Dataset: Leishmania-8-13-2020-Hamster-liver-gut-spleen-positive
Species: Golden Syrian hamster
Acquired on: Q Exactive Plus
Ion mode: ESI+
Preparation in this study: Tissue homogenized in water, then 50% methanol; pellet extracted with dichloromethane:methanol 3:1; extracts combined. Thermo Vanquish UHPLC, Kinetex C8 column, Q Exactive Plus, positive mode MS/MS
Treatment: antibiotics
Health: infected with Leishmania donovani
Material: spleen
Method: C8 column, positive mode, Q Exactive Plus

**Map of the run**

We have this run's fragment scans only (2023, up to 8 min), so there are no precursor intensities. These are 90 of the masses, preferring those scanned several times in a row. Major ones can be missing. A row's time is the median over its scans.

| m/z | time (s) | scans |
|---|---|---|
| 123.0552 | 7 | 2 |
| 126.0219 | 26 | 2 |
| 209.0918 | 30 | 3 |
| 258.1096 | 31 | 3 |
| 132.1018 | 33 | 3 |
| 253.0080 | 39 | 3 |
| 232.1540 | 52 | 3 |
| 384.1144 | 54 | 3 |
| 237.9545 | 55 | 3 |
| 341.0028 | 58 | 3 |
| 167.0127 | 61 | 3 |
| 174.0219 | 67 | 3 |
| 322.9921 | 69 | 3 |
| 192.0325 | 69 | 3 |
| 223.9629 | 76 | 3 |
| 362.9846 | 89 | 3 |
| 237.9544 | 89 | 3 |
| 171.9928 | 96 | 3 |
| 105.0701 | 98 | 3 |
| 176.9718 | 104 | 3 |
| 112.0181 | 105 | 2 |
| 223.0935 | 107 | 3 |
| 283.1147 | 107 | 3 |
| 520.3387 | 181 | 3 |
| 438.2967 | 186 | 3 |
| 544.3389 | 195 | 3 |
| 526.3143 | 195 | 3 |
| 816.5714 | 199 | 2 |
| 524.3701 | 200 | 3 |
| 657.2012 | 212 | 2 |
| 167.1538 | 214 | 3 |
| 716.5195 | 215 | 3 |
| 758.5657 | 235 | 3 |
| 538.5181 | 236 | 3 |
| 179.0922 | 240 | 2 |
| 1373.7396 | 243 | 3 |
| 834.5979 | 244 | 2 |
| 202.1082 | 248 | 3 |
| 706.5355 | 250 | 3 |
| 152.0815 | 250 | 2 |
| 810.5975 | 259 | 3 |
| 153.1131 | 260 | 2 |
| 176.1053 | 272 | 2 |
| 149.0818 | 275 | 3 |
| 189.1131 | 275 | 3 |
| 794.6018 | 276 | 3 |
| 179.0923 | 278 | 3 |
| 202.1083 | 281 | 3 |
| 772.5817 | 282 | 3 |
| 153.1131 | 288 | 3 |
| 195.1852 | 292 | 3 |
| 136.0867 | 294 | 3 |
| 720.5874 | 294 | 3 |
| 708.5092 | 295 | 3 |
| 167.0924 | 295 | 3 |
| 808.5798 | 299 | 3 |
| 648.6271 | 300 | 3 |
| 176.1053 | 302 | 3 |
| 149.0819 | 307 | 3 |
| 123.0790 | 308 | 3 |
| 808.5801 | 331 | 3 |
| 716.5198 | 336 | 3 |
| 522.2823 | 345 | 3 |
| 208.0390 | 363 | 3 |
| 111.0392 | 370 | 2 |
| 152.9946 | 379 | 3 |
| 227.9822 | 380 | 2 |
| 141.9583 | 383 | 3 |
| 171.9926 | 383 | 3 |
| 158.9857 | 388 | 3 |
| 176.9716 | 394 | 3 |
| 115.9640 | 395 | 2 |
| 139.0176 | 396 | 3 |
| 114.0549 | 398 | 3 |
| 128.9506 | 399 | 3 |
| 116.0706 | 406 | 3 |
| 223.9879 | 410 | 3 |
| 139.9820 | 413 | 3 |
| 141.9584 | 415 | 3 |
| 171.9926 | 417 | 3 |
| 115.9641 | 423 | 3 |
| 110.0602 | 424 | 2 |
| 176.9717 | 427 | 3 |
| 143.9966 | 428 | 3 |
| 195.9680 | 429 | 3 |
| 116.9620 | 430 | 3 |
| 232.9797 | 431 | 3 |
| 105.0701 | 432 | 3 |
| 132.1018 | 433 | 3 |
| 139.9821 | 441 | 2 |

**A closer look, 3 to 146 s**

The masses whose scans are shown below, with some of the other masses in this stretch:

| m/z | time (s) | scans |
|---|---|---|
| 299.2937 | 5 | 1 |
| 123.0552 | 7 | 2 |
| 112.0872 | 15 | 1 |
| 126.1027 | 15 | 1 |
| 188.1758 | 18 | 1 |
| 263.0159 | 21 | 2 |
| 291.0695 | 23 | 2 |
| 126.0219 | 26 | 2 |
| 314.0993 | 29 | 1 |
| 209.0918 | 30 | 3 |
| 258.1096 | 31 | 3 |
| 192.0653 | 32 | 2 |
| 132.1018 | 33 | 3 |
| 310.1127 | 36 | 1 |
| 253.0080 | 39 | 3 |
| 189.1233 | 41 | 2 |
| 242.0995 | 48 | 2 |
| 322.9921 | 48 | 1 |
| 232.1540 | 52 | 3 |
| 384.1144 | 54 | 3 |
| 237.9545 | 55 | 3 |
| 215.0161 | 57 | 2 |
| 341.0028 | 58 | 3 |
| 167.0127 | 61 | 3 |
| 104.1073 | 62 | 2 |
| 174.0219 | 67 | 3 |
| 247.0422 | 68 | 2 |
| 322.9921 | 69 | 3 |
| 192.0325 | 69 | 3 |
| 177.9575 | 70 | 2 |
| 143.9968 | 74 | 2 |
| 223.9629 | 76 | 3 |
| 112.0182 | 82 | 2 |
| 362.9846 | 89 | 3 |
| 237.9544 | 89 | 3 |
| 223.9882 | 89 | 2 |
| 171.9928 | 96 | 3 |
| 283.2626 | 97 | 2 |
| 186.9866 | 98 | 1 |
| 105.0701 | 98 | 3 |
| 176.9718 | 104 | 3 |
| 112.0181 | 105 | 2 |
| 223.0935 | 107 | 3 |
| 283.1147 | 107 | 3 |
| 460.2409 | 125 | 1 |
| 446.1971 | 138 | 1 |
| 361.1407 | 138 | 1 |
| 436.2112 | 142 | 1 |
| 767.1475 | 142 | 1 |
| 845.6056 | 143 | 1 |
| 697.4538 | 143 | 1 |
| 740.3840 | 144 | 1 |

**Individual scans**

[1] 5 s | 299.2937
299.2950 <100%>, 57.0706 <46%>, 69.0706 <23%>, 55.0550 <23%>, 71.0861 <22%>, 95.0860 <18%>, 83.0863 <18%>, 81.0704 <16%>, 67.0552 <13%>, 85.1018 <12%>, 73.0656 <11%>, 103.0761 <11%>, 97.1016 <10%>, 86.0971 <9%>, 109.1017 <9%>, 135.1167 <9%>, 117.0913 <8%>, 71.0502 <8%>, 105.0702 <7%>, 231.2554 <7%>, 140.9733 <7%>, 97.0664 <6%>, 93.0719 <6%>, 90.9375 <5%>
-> Level 4: C19H38O2 | [M+H]+.
Peaks: m/z 55.0550 C4H7+; m/z 57.0706 C4H9+; m/z 67.0552 C5H7+; m/z 69.0706 C5H9+; m/z 71.0502 C4H7O+; m/z 71.0861 C5H11+; m/z 73.0656 C4H9O+; m/z 81.0704 C6H9+; m/z 83.0863 C6H11+; m/z 85.1018 C6H13+; m/z 95.0860 C7H11+; m/z 97.1016 C7H13+; m/z 103.0761 C5H11O2+; m/z 109.1017 C8H13+; m/z 117.0913 C6H13O2+; m/z 135.1167 C10H15+; m/z 299.2950 precursor

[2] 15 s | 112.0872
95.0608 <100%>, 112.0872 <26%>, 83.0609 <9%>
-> C5H9N3, seen as [M+H]+; assigned to Histamine, NCCc1c[nH]cn1. Confidence 0.97. Likely class: Organonitrogen compounds.
Chance of each structure for C5H9N3 [M+H]+: Histamine, NCCc1c[nH]cn1 97%; something else 3%
Peaks: m/z 83.0609 C4H7N2+ loss of CH3N; m/z 95.0608 C5H7N2+ loss of NH3; m/z 112.0872 precursor

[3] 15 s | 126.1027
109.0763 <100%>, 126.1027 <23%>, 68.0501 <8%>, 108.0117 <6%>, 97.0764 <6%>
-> Ion C6H12N3+, likely [M+H]+ of C6H11N3; structure open. Confidence 1.00. Likely class: Organonitrogen compounds.
Peaks: m/z 68.0501 C4H6N+ loss of C2H6N2; m/z 97.0764 C5H9N2+ loss of CH3N; m/z 109.0763 C6H9N2+ loss of NH3; m/z 126.1027 precursor

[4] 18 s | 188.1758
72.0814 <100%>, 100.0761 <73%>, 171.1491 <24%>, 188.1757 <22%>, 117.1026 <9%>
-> [M+H]+ of C9H21N3O; best candidate, uncertain: N1-Acetylspermidine, CC(=O)NCCCNCCCCN. Confidence 0.52. Likely class: Carboximidic acids and derivatives.
Chance of each structure for C9H21N3O [M+H]+: N1-Acetylspermidine, CC(=O)NCCCNCCCCN 52%; N8-Acetylspermidine, CC(=O)NCCCCNCCCN 6%; something else 42%
Peaks: m/z 72.0814 C4H10N+; m/z 100.0761 C5H10NO+ loss of C4H12N2; m/z 117.1026 C5H13N2O+ loss of C4H9N; m/z 171.1491 C9H19N2O+ loss of NH3; m/z 188.1757 precursor

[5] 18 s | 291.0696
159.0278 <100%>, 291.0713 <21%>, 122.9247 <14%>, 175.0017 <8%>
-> C10H12N4O5, seen as [M+Na]+; assigned to Inosine, O=c1nc[nH]c2c1ncn2C1OC(CO)C(O)C1O. Confidence 0.91. Likely class: Purine nucleosides.
Chance of each structure for C10H12N4O5 [M+Na]+: Inosine, O=c1nc[nH]c2c1ncn2C1OC(CO)C(O)C1O 91%; something else 9%
Peaks: m/z 159.0278 C5H4N4NaO+; m/z 291.0713 precursor

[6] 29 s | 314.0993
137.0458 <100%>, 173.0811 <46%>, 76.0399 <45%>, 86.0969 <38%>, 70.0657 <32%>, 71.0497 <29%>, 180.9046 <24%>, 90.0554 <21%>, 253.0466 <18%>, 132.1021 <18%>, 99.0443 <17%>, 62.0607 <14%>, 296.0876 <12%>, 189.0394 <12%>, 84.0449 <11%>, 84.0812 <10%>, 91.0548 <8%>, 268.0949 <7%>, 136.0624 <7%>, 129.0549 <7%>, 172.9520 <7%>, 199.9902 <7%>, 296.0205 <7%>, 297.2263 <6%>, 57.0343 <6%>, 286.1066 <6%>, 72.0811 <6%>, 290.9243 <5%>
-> Precursor loses C2H8NO4P to 173.0811. By mass alone: 129.0549 C6H9O3+, 99.0443 C5H7O2+, 91.0548 C7H7+, 90.0554 C3H8NO2+, 86.0969 C5H12N+, 84.0812 C5H10N+, 84.0449 C4H6NO+, 76.0399 C2H6NO2+, 72.0811 C4H10N+, 71.0497 C4H7O+, 70.0657 C4H8N+, 62.0607 C2H8NO+, 57.0343 C3H5O+. Often a marker: 86.0969 (leucine or isoleucine immonium), 70.0657 (proline immonium); isomers are possible. Tentative formulas, best first: C15H17NNaO5+, score 0.32. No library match.

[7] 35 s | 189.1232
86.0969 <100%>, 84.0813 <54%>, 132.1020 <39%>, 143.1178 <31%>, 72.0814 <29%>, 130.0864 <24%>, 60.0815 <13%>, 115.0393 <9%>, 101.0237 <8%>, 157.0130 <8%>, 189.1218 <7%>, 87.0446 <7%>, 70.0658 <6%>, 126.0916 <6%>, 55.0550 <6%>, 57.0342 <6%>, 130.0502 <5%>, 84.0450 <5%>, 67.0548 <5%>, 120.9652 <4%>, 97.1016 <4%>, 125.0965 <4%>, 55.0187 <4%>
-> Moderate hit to Gly-Ile, N(C(=O)CN)C(C(=O)O)C(C)CC; C8H16N2O3 as [M+H]+. The formula is firmer than the structure. Class: Carboxylic acids and derivatives.
Peaks: m/z 55.0550 C4H7+; m/z 70.0658 C4H8N+; m/z 72.0814 C4H10N+; m/z 84.0450 C4H6NO+; m/z 84.0813 C5H10N+; m/z 86.0969 C5H12N+; m/z 126.0916 C7H12NO+ loss of CH5NO2; m/z 130.0502 C5H8NO3+ loss of C3H9N; m/z 130.0864 C6H12NO2+ loss of C2H5NO; m/z 132.1020 C6H14NO2+ loss of C2H3NO; m/z 143.1178 C7H15N2O+ loss of CH2O2; m/z 189.1218 precursor

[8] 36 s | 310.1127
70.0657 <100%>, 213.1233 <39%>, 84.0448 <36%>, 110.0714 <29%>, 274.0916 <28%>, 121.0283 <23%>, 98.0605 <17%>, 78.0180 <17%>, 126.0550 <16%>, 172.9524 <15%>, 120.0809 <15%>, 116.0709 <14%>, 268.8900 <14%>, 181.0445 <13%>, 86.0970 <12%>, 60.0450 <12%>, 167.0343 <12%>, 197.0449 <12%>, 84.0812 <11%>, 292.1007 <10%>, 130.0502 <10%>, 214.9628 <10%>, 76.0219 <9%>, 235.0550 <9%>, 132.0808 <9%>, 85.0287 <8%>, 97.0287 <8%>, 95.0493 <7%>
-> Ion C11H20NO9+, likely [M+H]+ of C11H19NO9; structure open. Confidence 0.94.
Peaks: m/z 60.0450 C2H6NO+; m/z 70.0657 C4H8N+; m/z 78.0180 CH4NO3+; m/z 84.0448 C4H6NO+; m/z 84.0812 C5H10N+; m/z 85.0287 C4H5O2+; m/z 86.0970 C5H12N+; m/z 95.0493 C6H7O+; m/z 97.0287 C5H5O2+; m/z 98.0605 C5H8NO+; m/z 116.0709 C5H10NO2+; m/z 120.0809 C8H10N+; m/z 121.0283 C7H5O2+; m/z 126.0550 C6H8NO2+; m/z 130.0502 C5H8NO3+; m/z 132.0808 C9H10N+; m/z 167.0343 C8H7O4+; m/z 197.0449 C9H9O5+; m/z 274.0916 C11H16NO7+ loss of 2 H2O

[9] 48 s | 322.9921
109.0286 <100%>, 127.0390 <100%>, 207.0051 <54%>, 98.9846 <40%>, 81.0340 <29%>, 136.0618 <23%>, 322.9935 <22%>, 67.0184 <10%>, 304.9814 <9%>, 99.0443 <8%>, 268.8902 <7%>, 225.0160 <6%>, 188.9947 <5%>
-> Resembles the [M+H]+ spectrum of Inositol 3,4-bisphosphate (O=P(O)(O)OC1C(O)C(O)C(O)C(O)C1OP(=O)(O)O, m/z 341.0033); the precursor differs by -H2O. 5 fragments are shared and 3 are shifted. That gives C6H13O11P2+. Treat the relationship as a lead only.
Peaks: m/z 81.0340 C5H5O+; m/z 98.9846 H4O4P+; m/z 99.0443 C5H7O2+; m/z 109.0286 C6H5O2+; m/z 127.0390 C6H7O3+; m/z 225.0160 C6H10O7P+ loss of H3PO4; m/z 322.9935 precursor

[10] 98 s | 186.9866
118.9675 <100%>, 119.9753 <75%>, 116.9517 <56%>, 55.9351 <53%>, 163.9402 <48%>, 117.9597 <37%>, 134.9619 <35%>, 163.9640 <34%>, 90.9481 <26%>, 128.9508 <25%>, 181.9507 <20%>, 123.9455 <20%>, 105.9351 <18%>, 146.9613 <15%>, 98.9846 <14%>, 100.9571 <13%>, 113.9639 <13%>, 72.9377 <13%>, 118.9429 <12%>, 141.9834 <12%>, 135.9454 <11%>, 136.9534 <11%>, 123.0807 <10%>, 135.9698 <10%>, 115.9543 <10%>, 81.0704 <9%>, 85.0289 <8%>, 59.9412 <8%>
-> Reads as inorganic or metal-containing ion. Confidence 0.80.

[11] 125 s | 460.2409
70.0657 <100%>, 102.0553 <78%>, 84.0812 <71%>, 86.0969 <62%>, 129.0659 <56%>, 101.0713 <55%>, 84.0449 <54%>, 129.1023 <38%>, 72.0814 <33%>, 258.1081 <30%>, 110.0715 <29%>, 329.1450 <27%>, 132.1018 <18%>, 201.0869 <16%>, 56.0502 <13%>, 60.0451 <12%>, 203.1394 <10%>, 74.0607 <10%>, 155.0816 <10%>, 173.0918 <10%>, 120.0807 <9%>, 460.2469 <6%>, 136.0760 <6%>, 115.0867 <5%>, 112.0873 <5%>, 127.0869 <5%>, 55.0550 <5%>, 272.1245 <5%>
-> Ion C19H34N5O8+, likely [M+H]+ of C19H33N5O8; structure open. Confidence 0.91.
Peaks: m/z 55.0550 C4H7+; m/z 56.0502 C3H6N+; m/z 60.0451 C2H6NO+; m/z 70.0657 C4H8N+; m/z 72.0814 C4H10N+; m/z 74.0607 C3H8NO+; m/z 84.0449 C4H6NO+; m/z 84.0812 C5H10N+; m/z 86.0969 C5H12N+; m/z 101.0713 C4H9N2O+; m/z 102.0553 C4H8NO2+; m/z 110.0715 C5H8N3+; m/z 112.0873 C5H10N3+; m/z 115.0867 C5H11N2O+; m/z 120.0807 C8H10N+; m/z 127.0869 C6H11N2O+; m/z 129.0659 C5H9N2O2+; m/z 129.1023 C6H13N2O+; m/z 132.1018 C6H14NO2+; m/z 136.0760 C8H10NO+; m/z 155.0816 C7H11N2O2+; m/z 173.0918 C7H13N2O3+; m/z 201.0869 C8H13N2O4+; m/z 203.1394 C9H19N2O3+; m/z 258.1081 C10H16N3O5+; m/z 272.1245 C11H18N3O5+; m/z 329.1450 C13H21N4O6+; m/z 460.2469 precursor

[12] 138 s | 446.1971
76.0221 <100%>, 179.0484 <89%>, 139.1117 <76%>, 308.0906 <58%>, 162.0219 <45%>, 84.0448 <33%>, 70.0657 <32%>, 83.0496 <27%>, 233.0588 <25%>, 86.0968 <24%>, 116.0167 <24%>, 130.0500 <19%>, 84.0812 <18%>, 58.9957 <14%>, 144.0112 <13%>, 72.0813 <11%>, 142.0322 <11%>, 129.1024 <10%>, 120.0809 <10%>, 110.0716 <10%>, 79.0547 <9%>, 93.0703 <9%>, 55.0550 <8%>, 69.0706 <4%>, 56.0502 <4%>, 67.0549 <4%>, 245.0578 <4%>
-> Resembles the [M+H]+ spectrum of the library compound (CC(C)=CCCC(C)=CCNC(CCC(=O)NC(CS)C(=O)NCC(=O)O)C(=O)O, m/z 444.2163); the precursor differs by +O -CH2. 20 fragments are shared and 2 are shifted. That gives C19H31N3O7S ([M+H]+). Treat the relationship as a lead only.
Peaks: m/z 58.9957 C2H3S+; m/z 67.0549 C5H7+; m/z 69.0706 C5H9+; m/z 76.0221 C2H6NS+; m/z 79.0547 C6H7+; m/z 83.0496 C5H7O+; m/z 84.0448 C4H6NO+; m/z 116.0167 C4H6NOS+; m/z 130.0500 C5H8NO3+; m/z 139.1117 C9H15O+; m/z 142.0322 C6H8NOS+; m/z 144.0112 C5H6NO2S+; m/z 162.0219 C5H8NO3S+; m/z 179.0484 C5H11N2O3S+; m/z 308.0906 C10H18N3O6S+

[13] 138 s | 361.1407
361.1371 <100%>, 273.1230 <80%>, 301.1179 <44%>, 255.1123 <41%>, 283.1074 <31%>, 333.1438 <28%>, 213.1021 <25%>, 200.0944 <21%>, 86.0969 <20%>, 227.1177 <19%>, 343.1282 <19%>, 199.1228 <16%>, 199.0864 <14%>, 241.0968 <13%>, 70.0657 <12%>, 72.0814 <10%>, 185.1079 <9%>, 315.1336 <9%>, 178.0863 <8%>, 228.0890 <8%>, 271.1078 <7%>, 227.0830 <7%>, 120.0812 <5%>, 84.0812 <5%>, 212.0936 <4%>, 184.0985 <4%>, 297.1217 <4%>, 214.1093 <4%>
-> By mass alone: 120.0812 C8H10N+, 86.0969 C5H12N+, 84.0812 C5H10N+, 72.0814 C4H10N+, 70.0657 C4H8N+. Often a marker: 86.0969 (leucine or isoleucine immonium), 70.0657 (proline immonium); isomers are possible. No formula scored well. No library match.

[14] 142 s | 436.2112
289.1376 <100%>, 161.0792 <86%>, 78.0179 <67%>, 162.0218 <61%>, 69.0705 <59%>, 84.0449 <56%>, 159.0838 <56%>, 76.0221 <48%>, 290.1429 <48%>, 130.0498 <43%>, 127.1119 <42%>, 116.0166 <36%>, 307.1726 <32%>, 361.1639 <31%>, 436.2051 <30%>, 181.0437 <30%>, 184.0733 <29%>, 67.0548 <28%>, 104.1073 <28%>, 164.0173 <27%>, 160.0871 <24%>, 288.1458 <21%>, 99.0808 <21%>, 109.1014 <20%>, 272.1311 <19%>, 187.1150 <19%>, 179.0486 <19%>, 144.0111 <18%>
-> Ion C18H34N3O7S+, likely [M+H]+ of C18H33N3O7S; structure open. Confidence 0.86. Likely class: Carboxylic acids and derivatives. A better scan would help confirm this.
Chance of each structure for C18H33N3O7S [M+H]+: NC(CCC(=O)NC(CSCCCCCCCCO)C(=O)NCC(=O)O)C(=O)O (in silico) 7%; CCCCCC(CCO)SCC(NC(=O)CCC(N)C(=O)O)C(=O)NCC(=O)O (in silico) 5%; something else 88%
Peaks: m/z 67.0548 C5H7+; m/z 69.0705 C5H9+; m/z 76.0221 C2H6NS+; m/z 78.0179 CH4NO3+; m/z 84.0449 C4H6NO+; m/z 99.0808 C6H11O+; m/z 104.1073 C5H14NO+; m/z 109.1014 C8H13+; m/z 116.0166 C4H6NOS+; m/z 127.1119 C8H15O+; m/z 130.0498 C5H8NO3+; m/z 144.0111 C5H6NO2S+; m/z 159.0838 C8H15OS+; m/z 162.0218 C5H8NO3S+; m/z 164.0173 C8H6NOS+; m/z 181.0437 C8H9N2OS+; m/z 187.1150 C10H19OS+; m/z 272.1311 C13H22NO3S+; m/z 288.1458 C13H22NO6+; m/z 289.1376 C16H21N2OS+; m/z 307.1726 C16H25N3OS+•

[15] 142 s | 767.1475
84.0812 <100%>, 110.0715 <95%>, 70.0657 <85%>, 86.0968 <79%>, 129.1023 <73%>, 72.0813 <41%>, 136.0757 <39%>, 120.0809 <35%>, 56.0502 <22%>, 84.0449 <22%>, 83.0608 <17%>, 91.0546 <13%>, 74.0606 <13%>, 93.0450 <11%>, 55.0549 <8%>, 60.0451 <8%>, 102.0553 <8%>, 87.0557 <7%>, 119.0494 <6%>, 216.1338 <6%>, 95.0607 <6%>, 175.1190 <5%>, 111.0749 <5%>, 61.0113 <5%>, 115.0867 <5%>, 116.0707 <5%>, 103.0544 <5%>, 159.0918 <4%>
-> By mass alone: 120.0809 C8H10N+, 110.0715 C5H8N3+, 102.0553 C4H8NO2+, 95.0607 C5H7N2+, 93.0450 C5H5N2+, 91.0546 C7H7+, 87.0557 C3H7N2O+, 86.0968 C5H12N+, 84.0812 C5H10N+, 84.0449 C4H6NO+, 83.0608 C4H7N2+, 74.0606 C3H8NO+, 72.0813 C4H10N+, 70.0657 C4H8N+, 60.0451 C2H6NO+, 56.0502 C3H6N+, 55.0549 C4H7+. Often a marker: 120.0809 (phenylalanine immonium), 110.0715 (histidine immonium), 86.0968 (leucine or isoleucine immonium); isomers are possible. No formula scored well. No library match.

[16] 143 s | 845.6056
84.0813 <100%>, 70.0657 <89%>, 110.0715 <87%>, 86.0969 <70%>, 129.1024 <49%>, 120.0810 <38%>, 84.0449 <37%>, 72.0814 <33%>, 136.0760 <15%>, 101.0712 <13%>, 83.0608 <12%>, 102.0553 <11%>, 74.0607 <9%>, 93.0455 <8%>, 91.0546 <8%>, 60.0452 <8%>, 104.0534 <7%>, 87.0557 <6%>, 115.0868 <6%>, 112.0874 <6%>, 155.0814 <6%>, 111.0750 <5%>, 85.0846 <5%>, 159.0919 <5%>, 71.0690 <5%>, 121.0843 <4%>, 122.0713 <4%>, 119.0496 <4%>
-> By mass alone: 136.0760 C8H10NO+, 120.0810 C8H10N+, 115.0868 C5H11N2O+, 110.0715 C5H8N3+, 102.0553 C4H8NO2+, 101.0712 C4H9N2O+, 93.0455 C5H5N2+, 91.0546 C7H7+, 87.0557 C3H7N2O+, 86.0969 C5H12N+, 84.0813 C5H10N+, 84.0449 C4H6NO+, 83.0608 C4H7N2+, 74.0607 C3H8NO+, 72.0814 C4H10N+, 70.0657 C4H8N+, 60.0452 C2H6NO+. Often a marker: 136.0760 (tyrosine immonium), 120.0810 (phenylalanine immonium), 110.0715 (histidine immonium); isomers are possible. No formula scored well. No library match.

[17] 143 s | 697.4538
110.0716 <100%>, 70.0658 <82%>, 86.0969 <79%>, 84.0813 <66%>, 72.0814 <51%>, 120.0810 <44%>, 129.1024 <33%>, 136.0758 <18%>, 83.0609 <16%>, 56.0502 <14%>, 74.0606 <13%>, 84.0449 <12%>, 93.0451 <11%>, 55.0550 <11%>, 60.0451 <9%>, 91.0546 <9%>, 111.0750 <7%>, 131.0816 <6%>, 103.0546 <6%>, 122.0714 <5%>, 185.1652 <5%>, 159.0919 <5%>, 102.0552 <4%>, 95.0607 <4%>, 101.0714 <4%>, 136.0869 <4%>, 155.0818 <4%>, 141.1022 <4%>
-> By mass alone: 131.0816 C5H11N2O2+, 122.0714 C6H8N3+, 120.0810 C8H10N+, 110.0716 C5H8N3+, 103.0546 C8H7+, 93.0451 C5H5N2+, 91.0546 C7H7+, 86.0969 C5H12N+, 84.0813 C5H10N+, 84.0449 C4H6NO+, 83.0609 C4H7N2+, 74.0606 C3H8NO+, 72.0814 C4H10N+, 70.0658 C4H8N+, 60.0451 C2H6NO+, 56.0502 C3H6N+, 55.0550 C4H7+. Often a marker: 120.0810 (phenylalanine immonium), 110.0716 (histidine immonium), 86.0969 (leucine or isoleucine immonium); isomers are possible. No formula scored well. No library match.

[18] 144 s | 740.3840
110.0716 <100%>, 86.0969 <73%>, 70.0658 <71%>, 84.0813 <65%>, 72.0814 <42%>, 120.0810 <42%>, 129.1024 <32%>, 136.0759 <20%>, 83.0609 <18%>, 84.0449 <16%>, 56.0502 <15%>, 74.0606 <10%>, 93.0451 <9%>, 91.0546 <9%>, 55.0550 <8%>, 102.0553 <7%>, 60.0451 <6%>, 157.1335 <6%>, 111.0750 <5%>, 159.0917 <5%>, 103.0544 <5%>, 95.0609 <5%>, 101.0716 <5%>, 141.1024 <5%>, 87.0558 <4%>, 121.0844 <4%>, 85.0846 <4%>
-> By mass alone: 120.0810 C8H10N+, 110.0716 C5H8N3+, 102.0553 C4H8NO2+, 93.0451 C5H5N2+, 91.0546 C7H7+, 86.0969 C5H12N+, 84.0813 C5H10N+, 84.0449 C4H6NO+, 83.0609 C4H7N2+, 74.0606 C3H8NO+, 72.0814 C4H10N+, 70.0658 C4H8N+, 60.0451 C2H6NO+, 56.0502 C3H6N+, 55.0550 C4H7+. Often a marker: 120.0810 (phenylalanine immonium), 110.0716 (histidine immonium), 86.0969 (leucine or isoleucine immonium); isomers are possible. No formula scored well. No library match.

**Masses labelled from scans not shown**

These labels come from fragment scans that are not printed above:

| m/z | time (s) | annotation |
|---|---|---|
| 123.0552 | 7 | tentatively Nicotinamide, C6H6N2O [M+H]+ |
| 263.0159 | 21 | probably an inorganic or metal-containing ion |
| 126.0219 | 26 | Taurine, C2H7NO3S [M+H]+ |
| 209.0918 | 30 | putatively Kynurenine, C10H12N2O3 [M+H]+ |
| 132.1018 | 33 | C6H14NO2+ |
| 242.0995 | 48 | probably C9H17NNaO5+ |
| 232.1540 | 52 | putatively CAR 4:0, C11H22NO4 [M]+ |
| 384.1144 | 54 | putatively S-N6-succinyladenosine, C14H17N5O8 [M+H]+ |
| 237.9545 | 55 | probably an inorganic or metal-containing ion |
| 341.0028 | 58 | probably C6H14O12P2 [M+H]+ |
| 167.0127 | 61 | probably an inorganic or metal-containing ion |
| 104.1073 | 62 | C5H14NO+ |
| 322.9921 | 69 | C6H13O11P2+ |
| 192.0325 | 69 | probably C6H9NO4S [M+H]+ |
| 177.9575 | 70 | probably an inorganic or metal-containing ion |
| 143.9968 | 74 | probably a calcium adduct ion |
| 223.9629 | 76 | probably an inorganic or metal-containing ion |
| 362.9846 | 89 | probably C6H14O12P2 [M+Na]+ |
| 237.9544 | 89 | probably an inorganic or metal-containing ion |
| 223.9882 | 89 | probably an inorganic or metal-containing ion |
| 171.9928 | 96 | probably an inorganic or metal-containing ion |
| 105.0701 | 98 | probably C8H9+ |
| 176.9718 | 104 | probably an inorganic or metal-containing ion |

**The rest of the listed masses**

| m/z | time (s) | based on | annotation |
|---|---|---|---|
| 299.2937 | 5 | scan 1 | probably C19H38O2 [M+H]+ |
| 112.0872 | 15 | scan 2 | Histamine, C5H9N3 [M+H]+ |
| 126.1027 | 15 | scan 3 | probably C6H11N3 [M+H]+ |
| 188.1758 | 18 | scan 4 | tentatively N1-Acetylspermidine, C9H21N3O [M+H]+ |
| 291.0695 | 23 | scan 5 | Inosine, C10H12N4O5 [M+Na]+ |
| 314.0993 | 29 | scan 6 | unlabelled |
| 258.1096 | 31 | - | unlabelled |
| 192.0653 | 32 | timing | probably [M+H-NH3]+ of the molecule that gives 209.0918 (putatively Kynurenine) |
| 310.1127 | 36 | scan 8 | probably C11H19NO9 [M+H]+ |
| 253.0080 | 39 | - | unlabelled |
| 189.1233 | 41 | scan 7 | tentatively Gly-Ile or an isomer, C8H16N2O3 [M+H]+ |
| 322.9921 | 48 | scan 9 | C6H13O11P2+ |
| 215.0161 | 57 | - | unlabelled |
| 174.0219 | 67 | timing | probably [M+H-H2O]+ of the molecule that gives 192.0325 (C6H9NO4S) |
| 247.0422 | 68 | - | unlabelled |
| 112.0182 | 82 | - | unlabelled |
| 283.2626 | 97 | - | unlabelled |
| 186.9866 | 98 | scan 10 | probably an inorganic or metal-containing ion |
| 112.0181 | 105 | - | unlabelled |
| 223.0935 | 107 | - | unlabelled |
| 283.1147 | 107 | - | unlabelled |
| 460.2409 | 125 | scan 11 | probably C19H33N5O8 [M+H]+ |
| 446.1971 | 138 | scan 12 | probably C19H31N3O7S [M+H]+ |
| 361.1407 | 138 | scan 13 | unlabelled |
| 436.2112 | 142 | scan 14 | probably C18H33N3O7S [M+H]+ |
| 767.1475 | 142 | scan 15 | unlabelled |
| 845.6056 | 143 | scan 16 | unlabelled |
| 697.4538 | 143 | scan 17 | unlabelled |
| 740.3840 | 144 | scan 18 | unlabelled |

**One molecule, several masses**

- At 30 s, 2 masses probably come from one molecule, putatively Kynurenine (C10H12N2O3): 209.0918 [M+H]+ and 192.0653 [M+H-NH3]+.
- At 69 s, 2 masses probably come from one molecule, C6H9NO4S: 192.0325 [M+H]+ and 174.0219 [M+H-H2O]+.